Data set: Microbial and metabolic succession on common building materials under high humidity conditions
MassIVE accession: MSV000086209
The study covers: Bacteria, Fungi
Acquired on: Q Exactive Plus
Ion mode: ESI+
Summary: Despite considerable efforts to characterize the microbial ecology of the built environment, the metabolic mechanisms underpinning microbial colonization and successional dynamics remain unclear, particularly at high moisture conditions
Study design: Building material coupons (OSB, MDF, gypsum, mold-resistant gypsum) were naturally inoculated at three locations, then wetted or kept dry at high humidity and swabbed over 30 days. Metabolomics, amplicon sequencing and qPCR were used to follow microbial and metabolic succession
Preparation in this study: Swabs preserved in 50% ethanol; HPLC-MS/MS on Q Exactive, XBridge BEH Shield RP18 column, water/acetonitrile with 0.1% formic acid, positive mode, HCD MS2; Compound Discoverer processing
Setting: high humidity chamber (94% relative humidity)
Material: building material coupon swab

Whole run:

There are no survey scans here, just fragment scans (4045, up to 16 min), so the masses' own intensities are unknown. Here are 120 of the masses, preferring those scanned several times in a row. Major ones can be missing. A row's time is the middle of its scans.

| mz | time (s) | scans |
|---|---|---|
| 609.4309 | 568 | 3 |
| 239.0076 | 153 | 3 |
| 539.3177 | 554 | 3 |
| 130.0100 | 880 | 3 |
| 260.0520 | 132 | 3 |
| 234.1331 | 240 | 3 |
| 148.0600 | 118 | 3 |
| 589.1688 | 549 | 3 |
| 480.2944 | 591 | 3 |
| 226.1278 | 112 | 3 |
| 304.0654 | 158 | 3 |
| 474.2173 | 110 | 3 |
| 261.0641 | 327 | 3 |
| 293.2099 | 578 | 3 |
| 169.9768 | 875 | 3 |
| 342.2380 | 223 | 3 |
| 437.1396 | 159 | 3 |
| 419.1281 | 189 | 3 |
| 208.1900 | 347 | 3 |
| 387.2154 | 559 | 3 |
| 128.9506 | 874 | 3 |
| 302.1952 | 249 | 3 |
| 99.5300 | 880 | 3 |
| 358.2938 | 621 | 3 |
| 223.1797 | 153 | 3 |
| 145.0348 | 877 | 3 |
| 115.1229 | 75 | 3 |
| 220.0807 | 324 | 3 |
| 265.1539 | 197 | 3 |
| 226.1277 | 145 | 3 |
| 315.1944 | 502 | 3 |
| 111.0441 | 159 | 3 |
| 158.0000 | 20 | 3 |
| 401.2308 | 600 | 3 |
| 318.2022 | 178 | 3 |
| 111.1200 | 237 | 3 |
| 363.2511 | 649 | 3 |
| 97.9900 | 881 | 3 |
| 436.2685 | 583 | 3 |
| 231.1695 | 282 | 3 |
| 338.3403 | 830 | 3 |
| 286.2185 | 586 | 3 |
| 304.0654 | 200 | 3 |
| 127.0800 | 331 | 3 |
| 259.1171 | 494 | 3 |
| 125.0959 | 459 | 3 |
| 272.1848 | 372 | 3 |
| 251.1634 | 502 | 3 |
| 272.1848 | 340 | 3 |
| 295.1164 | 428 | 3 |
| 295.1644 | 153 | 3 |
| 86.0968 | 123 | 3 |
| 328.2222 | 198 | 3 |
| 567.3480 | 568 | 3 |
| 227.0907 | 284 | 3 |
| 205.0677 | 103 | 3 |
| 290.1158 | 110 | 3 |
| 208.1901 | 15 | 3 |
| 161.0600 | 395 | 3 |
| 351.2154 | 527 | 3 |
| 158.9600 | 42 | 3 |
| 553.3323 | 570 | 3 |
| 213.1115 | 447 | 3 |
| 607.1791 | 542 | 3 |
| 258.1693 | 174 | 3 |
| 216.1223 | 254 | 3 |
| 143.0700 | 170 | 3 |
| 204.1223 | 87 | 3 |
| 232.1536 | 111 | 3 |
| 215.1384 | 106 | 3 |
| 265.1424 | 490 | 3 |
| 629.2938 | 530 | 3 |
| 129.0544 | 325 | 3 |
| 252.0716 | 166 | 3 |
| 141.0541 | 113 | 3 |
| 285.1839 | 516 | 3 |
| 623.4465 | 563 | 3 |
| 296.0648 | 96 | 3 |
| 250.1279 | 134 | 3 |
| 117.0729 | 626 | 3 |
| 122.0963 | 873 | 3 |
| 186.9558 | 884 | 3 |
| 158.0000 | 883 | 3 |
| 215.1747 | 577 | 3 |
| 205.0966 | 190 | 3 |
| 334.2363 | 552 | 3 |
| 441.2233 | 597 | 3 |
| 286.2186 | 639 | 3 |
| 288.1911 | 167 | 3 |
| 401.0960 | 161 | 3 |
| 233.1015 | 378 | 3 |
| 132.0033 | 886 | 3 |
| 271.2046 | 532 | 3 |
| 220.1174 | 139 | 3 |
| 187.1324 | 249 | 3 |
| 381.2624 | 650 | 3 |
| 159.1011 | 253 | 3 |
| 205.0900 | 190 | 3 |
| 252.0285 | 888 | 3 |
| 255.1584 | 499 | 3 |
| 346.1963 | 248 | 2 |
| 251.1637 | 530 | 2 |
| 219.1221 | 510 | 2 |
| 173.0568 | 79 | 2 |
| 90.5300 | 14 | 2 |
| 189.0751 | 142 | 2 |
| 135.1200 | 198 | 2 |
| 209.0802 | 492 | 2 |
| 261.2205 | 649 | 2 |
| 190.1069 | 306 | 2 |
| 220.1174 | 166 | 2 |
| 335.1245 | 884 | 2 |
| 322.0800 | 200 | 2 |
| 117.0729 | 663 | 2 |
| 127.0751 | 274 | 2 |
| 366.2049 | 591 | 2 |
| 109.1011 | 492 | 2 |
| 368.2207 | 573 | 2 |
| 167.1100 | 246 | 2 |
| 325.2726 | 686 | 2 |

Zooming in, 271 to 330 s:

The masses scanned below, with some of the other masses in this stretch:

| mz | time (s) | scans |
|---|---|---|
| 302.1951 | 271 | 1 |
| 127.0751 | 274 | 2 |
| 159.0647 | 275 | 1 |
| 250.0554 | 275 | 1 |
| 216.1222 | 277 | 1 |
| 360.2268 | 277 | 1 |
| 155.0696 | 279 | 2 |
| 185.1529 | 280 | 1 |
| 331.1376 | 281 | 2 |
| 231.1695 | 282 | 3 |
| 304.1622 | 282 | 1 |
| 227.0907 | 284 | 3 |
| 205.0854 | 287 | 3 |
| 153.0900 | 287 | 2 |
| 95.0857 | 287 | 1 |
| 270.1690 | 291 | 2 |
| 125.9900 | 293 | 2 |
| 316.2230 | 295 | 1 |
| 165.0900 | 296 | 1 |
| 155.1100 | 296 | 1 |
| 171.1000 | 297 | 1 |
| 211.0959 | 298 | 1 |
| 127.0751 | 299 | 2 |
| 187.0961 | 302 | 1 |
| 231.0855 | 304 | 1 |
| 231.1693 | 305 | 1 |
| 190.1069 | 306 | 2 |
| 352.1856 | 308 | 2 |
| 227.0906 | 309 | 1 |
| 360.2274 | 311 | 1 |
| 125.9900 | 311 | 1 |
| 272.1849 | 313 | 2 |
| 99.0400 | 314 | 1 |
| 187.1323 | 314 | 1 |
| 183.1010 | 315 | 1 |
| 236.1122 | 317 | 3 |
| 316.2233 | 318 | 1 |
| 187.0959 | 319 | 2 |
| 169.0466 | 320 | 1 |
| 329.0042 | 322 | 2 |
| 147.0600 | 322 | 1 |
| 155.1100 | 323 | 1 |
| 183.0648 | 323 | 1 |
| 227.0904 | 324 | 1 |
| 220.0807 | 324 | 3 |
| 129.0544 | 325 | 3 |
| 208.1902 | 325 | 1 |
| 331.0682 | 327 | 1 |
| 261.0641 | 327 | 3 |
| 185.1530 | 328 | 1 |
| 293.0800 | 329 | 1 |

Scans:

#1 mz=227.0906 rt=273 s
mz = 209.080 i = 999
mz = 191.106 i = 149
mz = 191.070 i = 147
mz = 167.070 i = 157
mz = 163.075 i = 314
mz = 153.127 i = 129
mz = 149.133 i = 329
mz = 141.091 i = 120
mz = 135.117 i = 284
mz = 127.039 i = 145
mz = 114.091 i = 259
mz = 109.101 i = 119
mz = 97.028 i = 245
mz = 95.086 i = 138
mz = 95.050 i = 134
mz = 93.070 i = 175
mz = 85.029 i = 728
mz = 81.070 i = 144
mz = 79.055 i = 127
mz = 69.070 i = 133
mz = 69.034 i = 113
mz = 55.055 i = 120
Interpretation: Likely formula C11H14O5 ([M+H]+, ion C11H15O5+). (p = 0.93).
Peak formulas, by exact mass: m/z 55.055 C4H7+ | m/z 69.034 C4H5O+ | m/z 69.070 C5H9+ | m/z 79.055 C6H7+ | m/z 81.070 C6H9+ | m/z 85.029 C4H5O2+ | m/z 93.070 C7H9+ | m/z 95.050 C6H7O+ | m/z 95.086 C7H11+ | m/z 97.028 C5H5O2+ | m/z 109.101 C8H13+ | m/z 127.039 C6H7O3+ | m/z 141.091 C8H13O2+ (loss of C3H2O3) | m/z 163.075 C10H11O2+ (loss of CH2O2 + H2O) | m/z 167.070 C9H11O3+ (loss of C2H4O2) | m/z 191.070 C11H11O3+ (loss of 2 H2O) | m/z 209.080 C11H13O4+ (loss of H2O)

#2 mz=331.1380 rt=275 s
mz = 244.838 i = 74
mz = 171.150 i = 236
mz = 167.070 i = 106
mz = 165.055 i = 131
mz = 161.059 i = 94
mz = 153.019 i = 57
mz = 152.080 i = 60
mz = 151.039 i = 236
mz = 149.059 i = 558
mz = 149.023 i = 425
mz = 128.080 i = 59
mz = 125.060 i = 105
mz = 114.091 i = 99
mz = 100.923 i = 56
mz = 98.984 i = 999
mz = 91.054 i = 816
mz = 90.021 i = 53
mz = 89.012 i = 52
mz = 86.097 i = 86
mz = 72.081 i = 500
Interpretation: Low-mass fragments fit 125.060 C7H9O2+, 91.054 C7H7+, 86.097 C5H12N+, 72.081 C4H10N+. Commonly read as 91.054 (benzyl or tropylium), though other structures fit. No formula scored well. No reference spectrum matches.

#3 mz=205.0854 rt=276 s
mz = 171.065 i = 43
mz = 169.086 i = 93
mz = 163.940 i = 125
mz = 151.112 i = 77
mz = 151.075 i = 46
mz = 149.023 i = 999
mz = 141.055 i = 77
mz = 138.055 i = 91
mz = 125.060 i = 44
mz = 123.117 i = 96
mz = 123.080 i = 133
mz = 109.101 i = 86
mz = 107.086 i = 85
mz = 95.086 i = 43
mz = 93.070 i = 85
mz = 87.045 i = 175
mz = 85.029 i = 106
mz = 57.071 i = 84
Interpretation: Composition C12H13O3+; not identified further. (p = 1.00).
Candidates for C12H14O4 [M+H-H2O]+, with the chance of each: Monobutyl phthalate, CCCCOC(=O)c1ccccc1C(=O)O, p=0.46 | Diethyl phthalate, CCOC(=O)c1ccccc1C(=O)OCC, p=0.04 | something else, p=0.50
Peak formulas, by exact mass: m/z 57.071 C4H9+ | m/z 85.029 C4H5O2+ | m/z 87.045 C4H7O2+ | m/z 93.070 C7H9+ | m/z 107.086 C8H11+ (loss of C4H2O3) | m/z 123.080 C8H11O+ (loss of C4H2O2) | m/z 125.060 C7H9O2+ (loss of C5H4O) | m/z 141.055 C7H9O3+ (loss of C5H4) | m/z 149.023 C8H5O3+ (loss of C4H8) | m/z 151.075 C9H11O2+ (loss of C3H2O)

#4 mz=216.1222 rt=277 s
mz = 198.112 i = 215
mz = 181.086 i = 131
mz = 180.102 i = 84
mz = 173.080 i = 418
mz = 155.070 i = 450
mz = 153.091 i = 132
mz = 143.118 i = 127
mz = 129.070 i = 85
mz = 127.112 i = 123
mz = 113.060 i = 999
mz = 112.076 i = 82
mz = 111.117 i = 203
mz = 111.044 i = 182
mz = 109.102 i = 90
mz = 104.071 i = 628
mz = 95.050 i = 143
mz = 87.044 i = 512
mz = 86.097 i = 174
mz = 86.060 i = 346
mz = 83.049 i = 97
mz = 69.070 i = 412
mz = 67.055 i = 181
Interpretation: Composition C10H18NO4+; not identified further. (p = 1.00).
Peak formulas, by exact mass: m/z 67.055 C5H7+ | m/z 69.070 C5H9+ | m/z 83.049 C5H7O+ | m/z 86.060 C4H8NO+ | m/z 86.097 C5H12N+ | m/z 87.044 C4H7O2+ | m/z 95.050 C6H7O+ | m/z 104.071 C4H10NO2+ | m/z 109.102 C8H13+ | m/z 111.044 C6H7O2+ | m/z 111.117 C8H15+ | m/z 112.076 C6H10NO+ | m/z 113.060 C6H9O2+ | m/z 127.112 C8H15O+ (loss of C2H3NO3) | m/z 153.091 C9H13O2+ (loss of CH5NO2) | m/z 155.070 C8H11O3+ (loss of C2H7NO) | m/z 173.080 C8H13O4+ (loss of C2H5N) | m/z 180.102 C10H14NO2+ (loss of 2 H2O) | m/z 181.086 C10H13O3+ (loss of H2O + NH3) | m/z 198.112 C10H16NO3+ (loss of H2O)

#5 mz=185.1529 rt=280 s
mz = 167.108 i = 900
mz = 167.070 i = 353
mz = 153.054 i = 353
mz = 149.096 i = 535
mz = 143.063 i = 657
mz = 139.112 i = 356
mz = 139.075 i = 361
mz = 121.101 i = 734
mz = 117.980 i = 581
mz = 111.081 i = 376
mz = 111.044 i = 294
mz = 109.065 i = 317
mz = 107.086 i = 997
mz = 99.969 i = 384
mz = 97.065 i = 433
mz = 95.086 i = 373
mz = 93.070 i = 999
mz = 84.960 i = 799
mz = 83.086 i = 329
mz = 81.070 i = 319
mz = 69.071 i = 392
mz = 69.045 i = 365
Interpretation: Likely formula C11H20O2 ([M+H]+, ion C11H21O2+). (p = 0.91).
Peak formulas, by exact mass: m/z 69.071 C5H9+ | m/z 81.070 C6H9+ | m/z 83.086 C6H11+ | m/z 93.070 C7H9+ | m/z 95.086 C7H11+ (loss of C4H10O2) | m/z 97.065 C6H9O+ (loss of C5H12O) | m/z 107.086 C8H11+ | m/z 111.081 C7H11O+ (loss of C4H10O) | m/z 121.101 C9H13+ | m/z 139.112 C9H15O+ (loss of C2H6O)

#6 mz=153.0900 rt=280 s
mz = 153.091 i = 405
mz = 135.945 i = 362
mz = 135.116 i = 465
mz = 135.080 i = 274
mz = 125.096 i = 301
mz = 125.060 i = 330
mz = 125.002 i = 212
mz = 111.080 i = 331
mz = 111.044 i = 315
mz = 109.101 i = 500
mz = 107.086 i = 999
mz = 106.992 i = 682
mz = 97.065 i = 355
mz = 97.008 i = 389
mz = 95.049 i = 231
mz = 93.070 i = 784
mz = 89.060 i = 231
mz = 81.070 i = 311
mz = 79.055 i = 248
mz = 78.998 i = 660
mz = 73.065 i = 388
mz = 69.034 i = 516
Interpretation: Composition C9H13O2+; not identified further. (p = 0.99).
Peak formulas, by exact mass: m/z 69.034 C4H5O+ (loss of C5H8O) | m/z 73.065 C4H9O+ (loss of C5H4O) | m/z 79.055 C6H7+ (loss of C3H6O2) | m/z 81.070 C6H9+ (loss of C3H4O2) | m/z 93.070 C7H9+ (loss of C2H4O2) | m/z 95.049 C6H7O+ (loss of C3H6O) | m/z 97.065 C6H9O+ (loss of C3H4O) | m/z 107.086 C8H11+ (loss of CH2O2) | m/z 109.101 C8H13+ (loss of CO2) | m/z 111.044 C6H7O2+ (loss of C3H6) | m/z 111.080 C7H11O+ (loss of C2H2O) | m/z 125.060 C7H9O2+ (loss of C2H4) | m/z 125.096 C8H13O+ (loss of CO) | m/z 135.080 C9H11O+ (loss of H2O) | m/z 153.091 C9H13O2+ (precursor)

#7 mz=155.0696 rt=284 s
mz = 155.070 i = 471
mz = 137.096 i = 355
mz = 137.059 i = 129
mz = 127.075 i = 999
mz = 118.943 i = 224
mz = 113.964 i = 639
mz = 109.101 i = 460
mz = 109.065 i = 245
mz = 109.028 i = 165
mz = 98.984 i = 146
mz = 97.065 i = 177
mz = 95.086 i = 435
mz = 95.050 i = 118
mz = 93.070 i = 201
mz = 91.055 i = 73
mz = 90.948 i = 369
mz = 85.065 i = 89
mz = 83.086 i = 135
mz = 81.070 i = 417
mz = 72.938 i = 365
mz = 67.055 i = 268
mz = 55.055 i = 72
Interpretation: Composition C8H11O3+; not identified further. (p = 0.99).
Peak formulas, by exact mass: m/z 55.055 C4H7+ | m/z 67.055 C5H7+ (loss of C3H4O3) | m/z 81.070 C6H9+ (loss of C2H2O3) | m/z 83.086 C6H11+ (loss of C2O3) | m/z 85.065 C5H9O+ (loss of C3H2O2) | m/z 91.055 C7H7+ (loss of CH2O2 + H2O) | m/z 93.070 C7H9+ (loss of CH2O3) | m/z 95.050 C6H7O+ (loss of C2H4O2) | m/z 97.065 C6H9O+ (loss of C2H2O2) | m/z 109.028 C6H5O2+ (loss of C2H6O) | m/z 109.065 C7H9O+ (loss of CH2O2) | m/z 127.075 C7H11O2+ (loss of CO) | m/z 137.059 C8H9O2+ (loss of H2O) | m/z 155.070 C8H11O3+ (precursor)

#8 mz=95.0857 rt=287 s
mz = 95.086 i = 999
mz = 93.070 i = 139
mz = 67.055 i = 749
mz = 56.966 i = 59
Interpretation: Composition C7H11+; not identified further. (p = 0.90).
Peak formulas, by exact mass: m/z 67.055 C5H7+ (loss of C2H4) | m/z 95.086 C7H11+ (precursor)

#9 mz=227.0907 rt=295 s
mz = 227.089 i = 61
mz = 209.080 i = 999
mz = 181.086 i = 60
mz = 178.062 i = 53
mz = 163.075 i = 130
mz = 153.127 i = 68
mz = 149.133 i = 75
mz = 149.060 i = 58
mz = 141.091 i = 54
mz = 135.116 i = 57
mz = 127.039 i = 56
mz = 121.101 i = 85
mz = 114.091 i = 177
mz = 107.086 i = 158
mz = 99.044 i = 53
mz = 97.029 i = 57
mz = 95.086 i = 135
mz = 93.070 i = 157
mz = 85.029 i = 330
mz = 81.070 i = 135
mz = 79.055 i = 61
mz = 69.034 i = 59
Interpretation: Likely formula C11H14O5 ([M+H]+, ion C11H15O5+). (p = 0.95).
Peak formulas, by exact mass: m/z 69.034 C4H5O+ | m/z 79.055 C6H7+ | m/z 81.070 C6H9+ | m/z 85.029 C4H5O2+ | m/z 93.070 C7H9+ | m/z 95.086 C7H11+ | m/z 97.029 C5H5O2+ | m/z 99.044 C5H7O2+ | m/z 107.086 C8H11+ | m/z 121.101 C9H13+ | m/z 127.039 C6H7O3+ | m/z 141.091 C8H13O2+ (loss of C3H2O3) | m/z 149.060 C9H9O2+ (loss of C2H6O3) | m/z 163.075 C10H11O2+ (loss of CH2O2 + H2O) | m/z 181.086 C10H13O3+ (loss of CH2O2) | m/z 209.080 C11H13O4+ (loss of H2O)

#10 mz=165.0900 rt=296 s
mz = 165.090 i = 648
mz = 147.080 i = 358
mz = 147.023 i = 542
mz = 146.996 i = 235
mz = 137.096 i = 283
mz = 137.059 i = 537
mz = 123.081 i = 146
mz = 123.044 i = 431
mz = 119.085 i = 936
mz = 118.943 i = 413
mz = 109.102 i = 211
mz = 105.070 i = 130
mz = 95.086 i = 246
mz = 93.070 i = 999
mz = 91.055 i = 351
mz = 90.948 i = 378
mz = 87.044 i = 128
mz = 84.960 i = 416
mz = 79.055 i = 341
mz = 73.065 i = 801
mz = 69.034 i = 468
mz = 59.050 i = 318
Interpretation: Losses from the precursor: H2O to 147.080, C2H4 to 137.059, C3H6 to 123.044, CH2O2 to 119.085. Candidate ion formulas, none certain: C10H13O2+ 0.82. If C10H13O2+: fragments: 147.080 C10H11O+, 137.096 C9H13O+, 137.059 C8H9O2+, 123.081 C8H11O+, 123.044 C7H7O2+, 119.085 C9H11+, 109.102 C8H13+, 105.070 C8H9+, 95.086 C7H11+, 93.070 C7H9+, 91.055 C7H7+, 87.044 C4H7O2+, 79.055 C6H7+, 73.065 C4H9O+, 69.034 C4H5O+, 59.050 C3H7O+. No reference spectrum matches.

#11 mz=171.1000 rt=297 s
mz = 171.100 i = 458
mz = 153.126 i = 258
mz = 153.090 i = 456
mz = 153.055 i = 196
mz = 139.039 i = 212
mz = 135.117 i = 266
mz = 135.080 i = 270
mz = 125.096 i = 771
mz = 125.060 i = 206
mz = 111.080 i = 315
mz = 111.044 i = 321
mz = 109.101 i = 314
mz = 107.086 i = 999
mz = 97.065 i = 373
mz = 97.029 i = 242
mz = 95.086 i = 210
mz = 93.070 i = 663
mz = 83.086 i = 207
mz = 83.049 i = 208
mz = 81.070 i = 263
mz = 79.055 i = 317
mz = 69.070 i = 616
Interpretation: Likely formula C9H14O3 ([M+H]+, ion C9H15O3+). (p = 0.95).
Candidates for C9H14O3 [M+H]+, with the chance of each: 4-hydroxybut-2-enyl 2-methylbut-2-enoate, CC=C(C)C(=O)OCC=CCO, p=0.19 | Myrotheciumone A, CC1C2CC(=O)OC2CC1(C)O, p=0.05 | something else, p=0.76
Peak formulas, by exact mass: m/z 69.070 C5H9+ | m/z 79.055 C6H7+ (loss of C3H8O3) | m/z 81.070 C6H9+ (loss of C3H6O3) | m/z 83.049 C5H7O+ (loss of C4H8O2) | m/z 83.086 C6H11+ (loss of C3H4O3) | m/z 93.070 C7H9+ (loss of C2H6O3) | m/z 95.086 C7H11+ (loss of C2H4O3) | m/z 97.029 C5H5O2+ (loss of C4H10O) | m/z 97.065 C6H9O+ (loss of C3H6O2) | m/z 107.086 C8H11+ (loss of CH2O2 + H2O) | m/z 109.101 C8H13+ (loss of CH2O3) | m/z 111.044 C6H7O2+ (loss of C3H8O) | m/z 111.080 C7H11O+ (loss of C2H4O2) | m/z 125.060 C7H9O2+ (loss of C2H6O) | m/z 125.096 C8H13O+ (loss of CH2O2) | m/z 135.080 C9H11O+ (loss of 2 H2O) | m/z 153.090 C9H13O2+ (loss of H2O) | m/z 171.100 C9H15O3+ (precursor)

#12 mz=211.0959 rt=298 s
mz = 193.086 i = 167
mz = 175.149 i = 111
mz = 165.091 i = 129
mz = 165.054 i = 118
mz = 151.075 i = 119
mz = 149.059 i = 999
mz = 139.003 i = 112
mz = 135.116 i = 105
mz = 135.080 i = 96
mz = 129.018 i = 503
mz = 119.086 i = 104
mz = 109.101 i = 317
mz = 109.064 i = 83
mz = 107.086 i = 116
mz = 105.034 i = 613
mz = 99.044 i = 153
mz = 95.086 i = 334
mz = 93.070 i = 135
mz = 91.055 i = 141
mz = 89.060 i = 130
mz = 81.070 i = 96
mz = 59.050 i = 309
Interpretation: Composition C11H15O4+; not identified further. (p = 1.00). Likely class: Benzene and substituted derivatives.
Peak formulas, by exact mass: m/z 59.050 C3H7O+ | m/z 81.070 C6H9+ | m/z 89.060 C4H9O2+ | m/z 91.055 C7H7+ | m/z 93.070 C7H9+ | m/z 95.086 C7H11+ | m/z 99.044 C5H7O2+ | m/z 105.034 C7H5O+ | m/z 107.086 C8H11+ | m/z 109.064 C7H9O+ | m/z 109.101 C8H13+ | m/z 119.086 C9H11+ (loss of C2H4O4) | m/z 129.018 C5H5O4+ (loss of C6H10) | m/z 135.080 C9H11O+ (loss of C2H4O3) | m/z 149.059 C9H9O2+ (loss of C2H6O2) | m/z 151.075 C9H11O2+ (loss of C2H4O2) | m/z 165.054 C9H9O3+ (loss of C2H6O) | m/z 165.091 C10H13O2+ (loss of CH2O2) | m/z 193.086 C11H13O3+ (loss of H2O)

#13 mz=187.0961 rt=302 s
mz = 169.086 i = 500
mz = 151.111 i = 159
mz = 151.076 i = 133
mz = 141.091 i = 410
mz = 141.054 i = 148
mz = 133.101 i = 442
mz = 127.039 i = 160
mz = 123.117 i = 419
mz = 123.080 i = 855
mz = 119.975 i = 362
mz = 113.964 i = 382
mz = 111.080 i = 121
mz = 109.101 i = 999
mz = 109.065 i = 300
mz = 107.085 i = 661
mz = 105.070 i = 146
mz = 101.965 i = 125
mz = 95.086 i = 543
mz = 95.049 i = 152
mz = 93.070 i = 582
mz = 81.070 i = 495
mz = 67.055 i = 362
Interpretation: Composition C9H15O4+; not identified further. (p = 1.00).
Peak formulas, by exact mass: m/z 67.055 C5H7+ | m/z 81.070 C6H9+ | m/z 93.070 C7H9+ (loss of C2H6O4) | m/z 95.049 C6H7O+ (loss of C3H8O3) | m/z 95.086 C7H11+ (loss of C2H4O4) | m/z 105.070 C8H9+ | m/z 107.085 C8H11+ (loss of CH4O4) | m/z 109.065 C7H9O+ (loss of C2H6O3) | m/z 109.101 C8H13+ (loss of CH2O4) | m/z 111.080 C7H11O+ (loss of C2H4O3) | m/z 123.080 C8H11O+ (loss of CH2O2 + H2O) | m/z 127.039 C6H7O3+ (loss of C3H8O) | m/z 141.054 C7H9O3+ (loss of C2H6O) | m/z 141.091 C8H13O2+ (loss of CH2O2) | m/z 151.076 C9H11O2+ (loss of 2 H2O) | m/z 169.086 C9H13O3+ (loss of H2O)

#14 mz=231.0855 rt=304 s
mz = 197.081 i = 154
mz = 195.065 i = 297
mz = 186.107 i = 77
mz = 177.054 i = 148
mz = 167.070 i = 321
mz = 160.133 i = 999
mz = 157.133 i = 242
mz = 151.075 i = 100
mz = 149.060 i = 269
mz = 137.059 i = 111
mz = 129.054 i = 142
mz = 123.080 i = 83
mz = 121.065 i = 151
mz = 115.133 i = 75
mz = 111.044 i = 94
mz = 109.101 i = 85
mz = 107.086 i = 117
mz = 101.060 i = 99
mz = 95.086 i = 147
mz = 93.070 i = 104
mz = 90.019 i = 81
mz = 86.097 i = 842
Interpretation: Losses from the precursor: 2 H2O to 195.065, 3 H2O to 177.054, CH2O2 + H2O to 167.070. Low-mass fragments fit 123.080 C8H11O+, 111.044 C6H7O2+, 107.086 C8H11+, 101.060 C5H9O2+, 95.086 C7H11+, 93.070 C7H9+. No formula scored well. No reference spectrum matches.

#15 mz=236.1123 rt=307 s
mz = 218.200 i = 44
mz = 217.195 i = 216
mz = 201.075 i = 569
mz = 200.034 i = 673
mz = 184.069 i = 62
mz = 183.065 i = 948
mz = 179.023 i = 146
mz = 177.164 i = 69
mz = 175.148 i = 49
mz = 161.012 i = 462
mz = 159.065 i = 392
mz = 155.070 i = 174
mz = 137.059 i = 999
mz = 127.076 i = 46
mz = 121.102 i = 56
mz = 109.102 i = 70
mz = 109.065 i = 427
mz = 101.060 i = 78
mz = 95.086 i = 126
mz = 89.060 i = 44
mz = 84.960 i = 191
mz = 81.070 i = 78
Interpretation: Composition C9H18NO6+; not identified further. (p = 1.00).
Peak formulas, by exact mass: m/z 81.070 C6H9+ | m/z 89.060 C4H9O2+ | m/z 95.086 C7H11+ | m/z 101.060 C5H9O2+ | m/z 109.065 C7H9O+ | m/z 109.102 C8H13+ | m/z 127.076 C7H11O2+ | m/z 137.059 C8H9O2+ | m/z 155.070 C8H11O3+ | m/z 159.065 C7H11O4+ (loss of C2H7NO2) | m/z 183.065 C9H11O4+ (loss of 2 H2O + NH3) | m/z 201.075 C9H13O5+ (loss of H2O + NH3)

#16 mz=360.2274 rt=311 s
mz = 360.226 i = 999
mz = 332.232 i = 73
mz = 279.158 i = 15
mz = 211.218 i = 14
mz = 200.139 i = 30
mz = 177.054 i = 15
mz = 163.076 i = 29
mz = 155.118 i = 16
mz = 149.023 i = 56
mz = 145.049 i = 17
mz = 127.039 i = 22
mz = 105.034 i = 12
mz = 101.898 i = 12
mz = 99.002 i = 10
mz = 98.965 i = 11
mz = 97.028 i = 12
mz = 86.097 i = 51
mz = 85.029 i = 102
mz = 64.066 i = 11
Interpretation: Losses from the precursor: CO to 332.232. Candidate ion formulas, none certain: C20H30N3O3+ 0.71. The first would be C20H29N3O3 as [M+H]+. If C20H30N3O3+: assigned ions: 332.232 C19H30N3O2+, 200.139 C9H18N3O2+, 163.076 C10H11O2+, 155.118 C8H15N2O+, 149.023 C8H5O3+, 127.039 C6H7O3+, 105.034 C7H5O+, 97.028 C5H5O2+, 86.097 C5H12N+, 85.029 C4H5O2+. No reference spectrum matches.

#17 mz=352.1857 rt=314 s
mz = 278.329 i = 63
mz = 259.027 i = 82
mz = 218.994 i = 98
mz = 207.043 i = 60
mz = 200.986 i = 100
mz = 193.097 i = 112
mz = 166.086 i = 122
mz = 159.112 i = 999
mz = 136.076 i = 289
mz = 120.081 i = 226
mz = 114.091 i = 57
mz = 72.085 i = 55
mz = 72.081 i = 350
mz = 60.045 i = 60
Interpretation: [M+H]+ of C17H25N3O5; a weak lead is Ser-Val-Phe, CC(C)C(NC(=O)C(N)CO)C(=O)NC(Cc1ccccc1)C(=O)O or something close to it. (p = 0.53).
Peak formulas, by exact mass: m/z 60.045 C2H6NO+ | m/z 72.081 C4H10N+ | m/z 114.091 C6H12NO+ | m/z 120.081 C8H10N+ | m/z 136.076 C8H10NO+ | m/z 159.112 C7H15N2O2+ | m/z 166.086 C9H12NO2+ | m/z 193.097 C10H13N2O2+

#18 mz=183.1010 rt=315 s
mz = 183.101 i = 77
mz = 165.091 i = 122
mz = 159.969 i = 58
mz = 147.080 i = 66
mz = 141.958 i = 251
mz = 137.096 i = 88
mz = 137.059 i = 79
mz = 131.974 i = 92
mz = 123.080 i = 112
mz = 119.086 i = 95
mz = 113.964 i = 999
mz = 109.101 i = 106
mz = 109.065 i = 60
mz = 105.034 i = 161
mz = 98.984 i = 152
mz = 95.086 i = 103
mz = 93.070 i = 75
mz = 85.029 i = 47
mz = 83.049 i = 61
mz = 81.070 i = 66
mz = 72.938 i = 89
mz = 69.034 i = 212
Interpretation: Likely formula C10H14O3 ([M+H]+, ion C10H15O3+). Some main peaks are unassigned, so the spectrum may be mixed.

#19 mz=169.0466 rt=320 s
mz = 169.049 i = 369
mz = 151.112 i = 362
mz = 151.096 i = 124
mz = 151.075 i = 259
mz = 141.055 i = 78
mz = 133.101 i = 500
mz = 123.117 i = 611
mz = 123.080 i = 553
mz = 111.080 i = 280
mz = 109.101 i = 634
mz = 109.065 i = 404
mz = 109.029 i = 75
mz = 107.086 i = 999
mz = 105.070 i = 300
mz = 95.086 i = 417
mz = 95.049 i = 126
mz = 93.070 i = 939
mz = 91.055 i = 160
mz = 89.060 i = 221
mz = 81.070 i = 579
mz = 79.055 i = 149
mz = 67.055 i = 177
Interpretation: Composition C6H10NaO4+; not identified further. This ion alone may not settle the call. Some main peaks are unassigned, so the spectrum may be mixed.

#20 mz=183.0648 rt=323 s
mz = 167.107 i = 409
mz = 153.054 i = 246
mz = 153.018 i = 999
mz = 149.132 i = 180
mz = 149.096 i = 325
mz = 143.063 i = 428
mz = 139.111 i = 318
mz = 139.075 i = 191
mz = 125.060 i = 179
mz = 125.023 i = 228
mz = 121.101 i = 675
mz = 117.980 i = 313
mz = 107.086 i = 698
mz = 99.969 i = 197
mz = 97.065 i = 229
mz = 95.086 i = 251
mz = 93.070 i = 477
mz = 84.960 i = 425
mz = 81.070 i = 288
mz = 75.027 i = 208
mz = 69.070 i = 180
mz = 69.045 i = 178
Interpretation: Likely formula C9H10O4 ([M+H]+, ion C9H11O4+). (p = 0.77).
Peak formulas, by exact mass: m/z 69.070 C5H9+ | m/z 81.070 C6H9+ | m/z 93.070 C7H9+ (loss of C2H2O4) | m/z 95.086 C7H11+ (loss of C2O4) | m/z 97.065 C6H9O+ (loss of C3H2O3) | m/z 125.023 C6H5O3+ (loss of C3H6O) | m/z 125.060 C7H9O2+ (loss of C2H2O2) | m/z 139.075 C8H11O2+ (loss of CO2) | m/z 153.018 C7H5O4+ (loss of C2H6) | m/z 153.054 C8H9O3+ (loss of CH2O)

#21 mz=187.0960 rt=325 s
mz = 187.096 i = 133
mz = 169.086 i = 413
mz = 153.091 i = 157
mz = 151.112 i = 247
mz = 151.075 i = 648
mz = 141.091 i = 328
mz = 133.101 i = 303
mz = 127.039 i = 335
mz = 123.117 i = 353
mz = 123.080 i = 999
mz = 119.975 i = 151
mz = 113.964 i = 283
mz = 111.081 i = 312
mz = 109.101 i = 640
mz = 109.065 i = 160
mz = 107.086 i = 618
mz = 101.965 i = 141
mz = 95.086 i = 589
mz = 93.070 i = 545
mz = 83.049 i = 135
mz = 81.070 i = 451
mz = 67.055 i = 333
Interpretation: Composition C9H15O4+; not identified further. (p = 1.00).
Peak formulas, by exact mass: m/z 67.055 C5H7+ | m/z 81.070 C6H9+ | m/z 83.049 C5H7O+ | m/z 93.070 C7H9+ (loss of C2H6O4) | m/z 95.086 C7H11+ (loss of C2H4O4) | m/z 107.086 C8H11+ (loss of CH4O4) | m/z 109.065 C7H9O+ (loss of C2H6O3) | m/z 109.101 C8H13+ (loss of CH2O4) | m/z 111.081 C7H11O+ (loss of C2H4O3) | m/z 123.080 C8H11O+ (loss of CH2O2 + H2O) | m/z 127.039 C6H7O3+ (loss of C3H8O) | m/z 141.091 C8H13O2+ (loss of CH2O2) | m/z 151.075 C9H11O2+ (loss of 2 H2O) | m/z 169.086 C9H13O3+ (loss of H2O) | m/z 187.096 C9H15O4+ (precursor)

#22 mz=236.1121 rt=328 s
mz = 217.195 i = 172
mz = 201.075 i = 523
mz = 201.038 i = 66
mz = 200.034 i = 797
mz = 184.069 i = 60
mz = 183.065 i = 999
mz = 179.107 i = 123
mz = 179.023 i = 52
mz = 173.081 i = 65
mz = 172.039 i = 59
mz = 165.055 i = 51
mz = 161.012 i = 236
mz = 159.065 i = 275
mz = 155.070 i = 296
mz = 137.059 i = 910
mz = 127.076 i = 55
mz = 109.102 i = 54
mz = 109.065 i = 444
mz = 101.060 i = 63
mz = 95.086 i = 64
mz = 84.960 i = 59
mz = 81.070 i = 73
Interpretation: Composition C9H18NO6+; not identified further. (p = 1.00).
Peak formulas, by exact mass: m/z 81.070 C6H9+ | m/z 95.086 C7H11+ | m/z 101.060 C5H9O2+ | m/z 109.065 C7H9O+ | m/z 109.102 C8H13+ | m/z 127.076 C7H11O2+ | m/z 137.059 C8H9O2+ | m/z 155.070 C8H11O3+ | m/z 159.065 C7H11O4+ (loss of C2H7NO2) | m/z 165.055 C9H9O3+ | m/z 173.081 C8H13O4+ (loss of CH5NO2) | m/z 183.065 C9H11O4+ (loss of 2 H2O + NH3) | m/z 201.075 C9H13O5+ (loss of H2O + NH3)

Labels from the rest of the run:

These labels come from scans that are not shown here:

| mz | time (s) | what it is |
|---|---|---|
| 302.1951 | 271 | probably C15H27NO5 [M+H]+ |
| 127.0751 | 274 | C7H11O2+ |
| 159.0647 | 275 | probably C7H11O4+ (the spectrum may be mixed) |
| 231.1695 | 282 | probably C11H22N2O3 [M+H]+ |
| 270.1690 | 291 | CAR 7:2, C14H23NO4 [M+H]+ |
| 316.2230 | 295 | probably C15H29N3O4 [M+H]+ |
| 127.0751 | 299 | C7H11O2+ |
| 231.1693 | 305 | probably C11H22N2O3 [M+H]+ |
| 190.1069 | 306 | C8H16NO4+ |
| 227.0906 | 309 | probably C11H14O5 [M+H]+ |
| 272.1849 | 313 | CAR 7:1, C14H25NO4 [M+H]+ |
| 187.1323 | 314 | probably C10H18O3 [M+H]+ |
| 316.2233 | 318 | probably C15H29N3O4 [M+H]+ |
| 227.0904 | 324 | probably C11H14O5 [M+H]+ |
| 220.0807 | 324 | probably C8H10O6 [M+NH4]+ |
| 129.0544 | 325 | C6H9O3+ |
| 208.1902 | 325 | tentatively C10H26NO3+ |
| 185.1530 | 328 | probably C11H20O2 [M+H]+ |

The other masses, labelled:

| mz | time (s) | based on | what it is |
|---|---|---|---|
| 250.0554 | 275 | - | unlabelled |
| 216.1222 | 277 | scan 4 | C10H18NO4+ |
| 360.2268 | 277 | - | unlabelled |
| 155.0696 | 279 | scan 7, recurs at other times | C8H11O3+ (perhaps background, or a peak's tail) |
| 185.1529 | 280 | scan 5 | probably C11H20O2 [M+H]+ |
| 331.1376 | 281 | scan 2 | unlabelled |
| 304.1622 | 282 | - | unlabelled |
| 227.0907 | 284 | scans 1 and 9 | probably C11H14O5 [M+H]+ |
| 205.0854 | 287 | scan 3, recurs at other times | C12H13O3+ (perhaps background, or a peak's tail) |
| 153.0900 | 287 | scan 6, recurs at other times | C9H13O2+ (perhaps background, or a peak's tail) |
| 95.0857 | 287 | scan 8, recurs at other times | C7H11+ (perhaps background, or a peak's tail) |
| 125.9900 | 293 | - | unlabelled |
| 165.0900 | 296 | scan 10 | unlabelled |
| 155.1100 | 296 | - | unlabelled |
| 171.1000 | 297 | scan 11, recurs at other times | probably C9H14O3 [M+H]+ (perhaps background, or a peak's tail) |
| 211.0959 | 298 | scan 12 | C11H15O4+ |
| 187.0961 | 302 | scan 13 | C9H15O4+ |
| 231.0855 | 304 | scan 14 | unlabelled |
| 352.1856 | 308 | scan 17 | tentatively Ser-Val-Phe or an isomer, C17H25N3O5 [M+H]+ |
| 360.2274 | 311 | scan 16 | unlabelled |
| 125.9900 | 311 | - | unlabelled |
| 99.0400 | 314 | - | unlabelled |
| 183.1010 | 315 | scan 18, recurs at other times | probably C10H14O3 [M+H]+ (the spectrum may be mixed) (perhaps background, or a peak's tail) |
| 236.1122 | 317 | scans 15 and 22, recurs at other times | C9H18NO6+ (perhaps background, or a peak's tail) |
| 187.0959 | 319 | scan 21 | C9H15O4+ |
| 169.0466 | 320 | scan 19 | probably C6H10NaO4+ (the spectrum may be mixed) |
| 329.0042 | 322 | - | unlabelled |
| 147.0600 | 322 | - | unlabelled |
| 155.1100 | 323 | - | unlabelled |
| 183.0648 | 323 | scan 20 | probably C9H10O4 [M+H]+ |
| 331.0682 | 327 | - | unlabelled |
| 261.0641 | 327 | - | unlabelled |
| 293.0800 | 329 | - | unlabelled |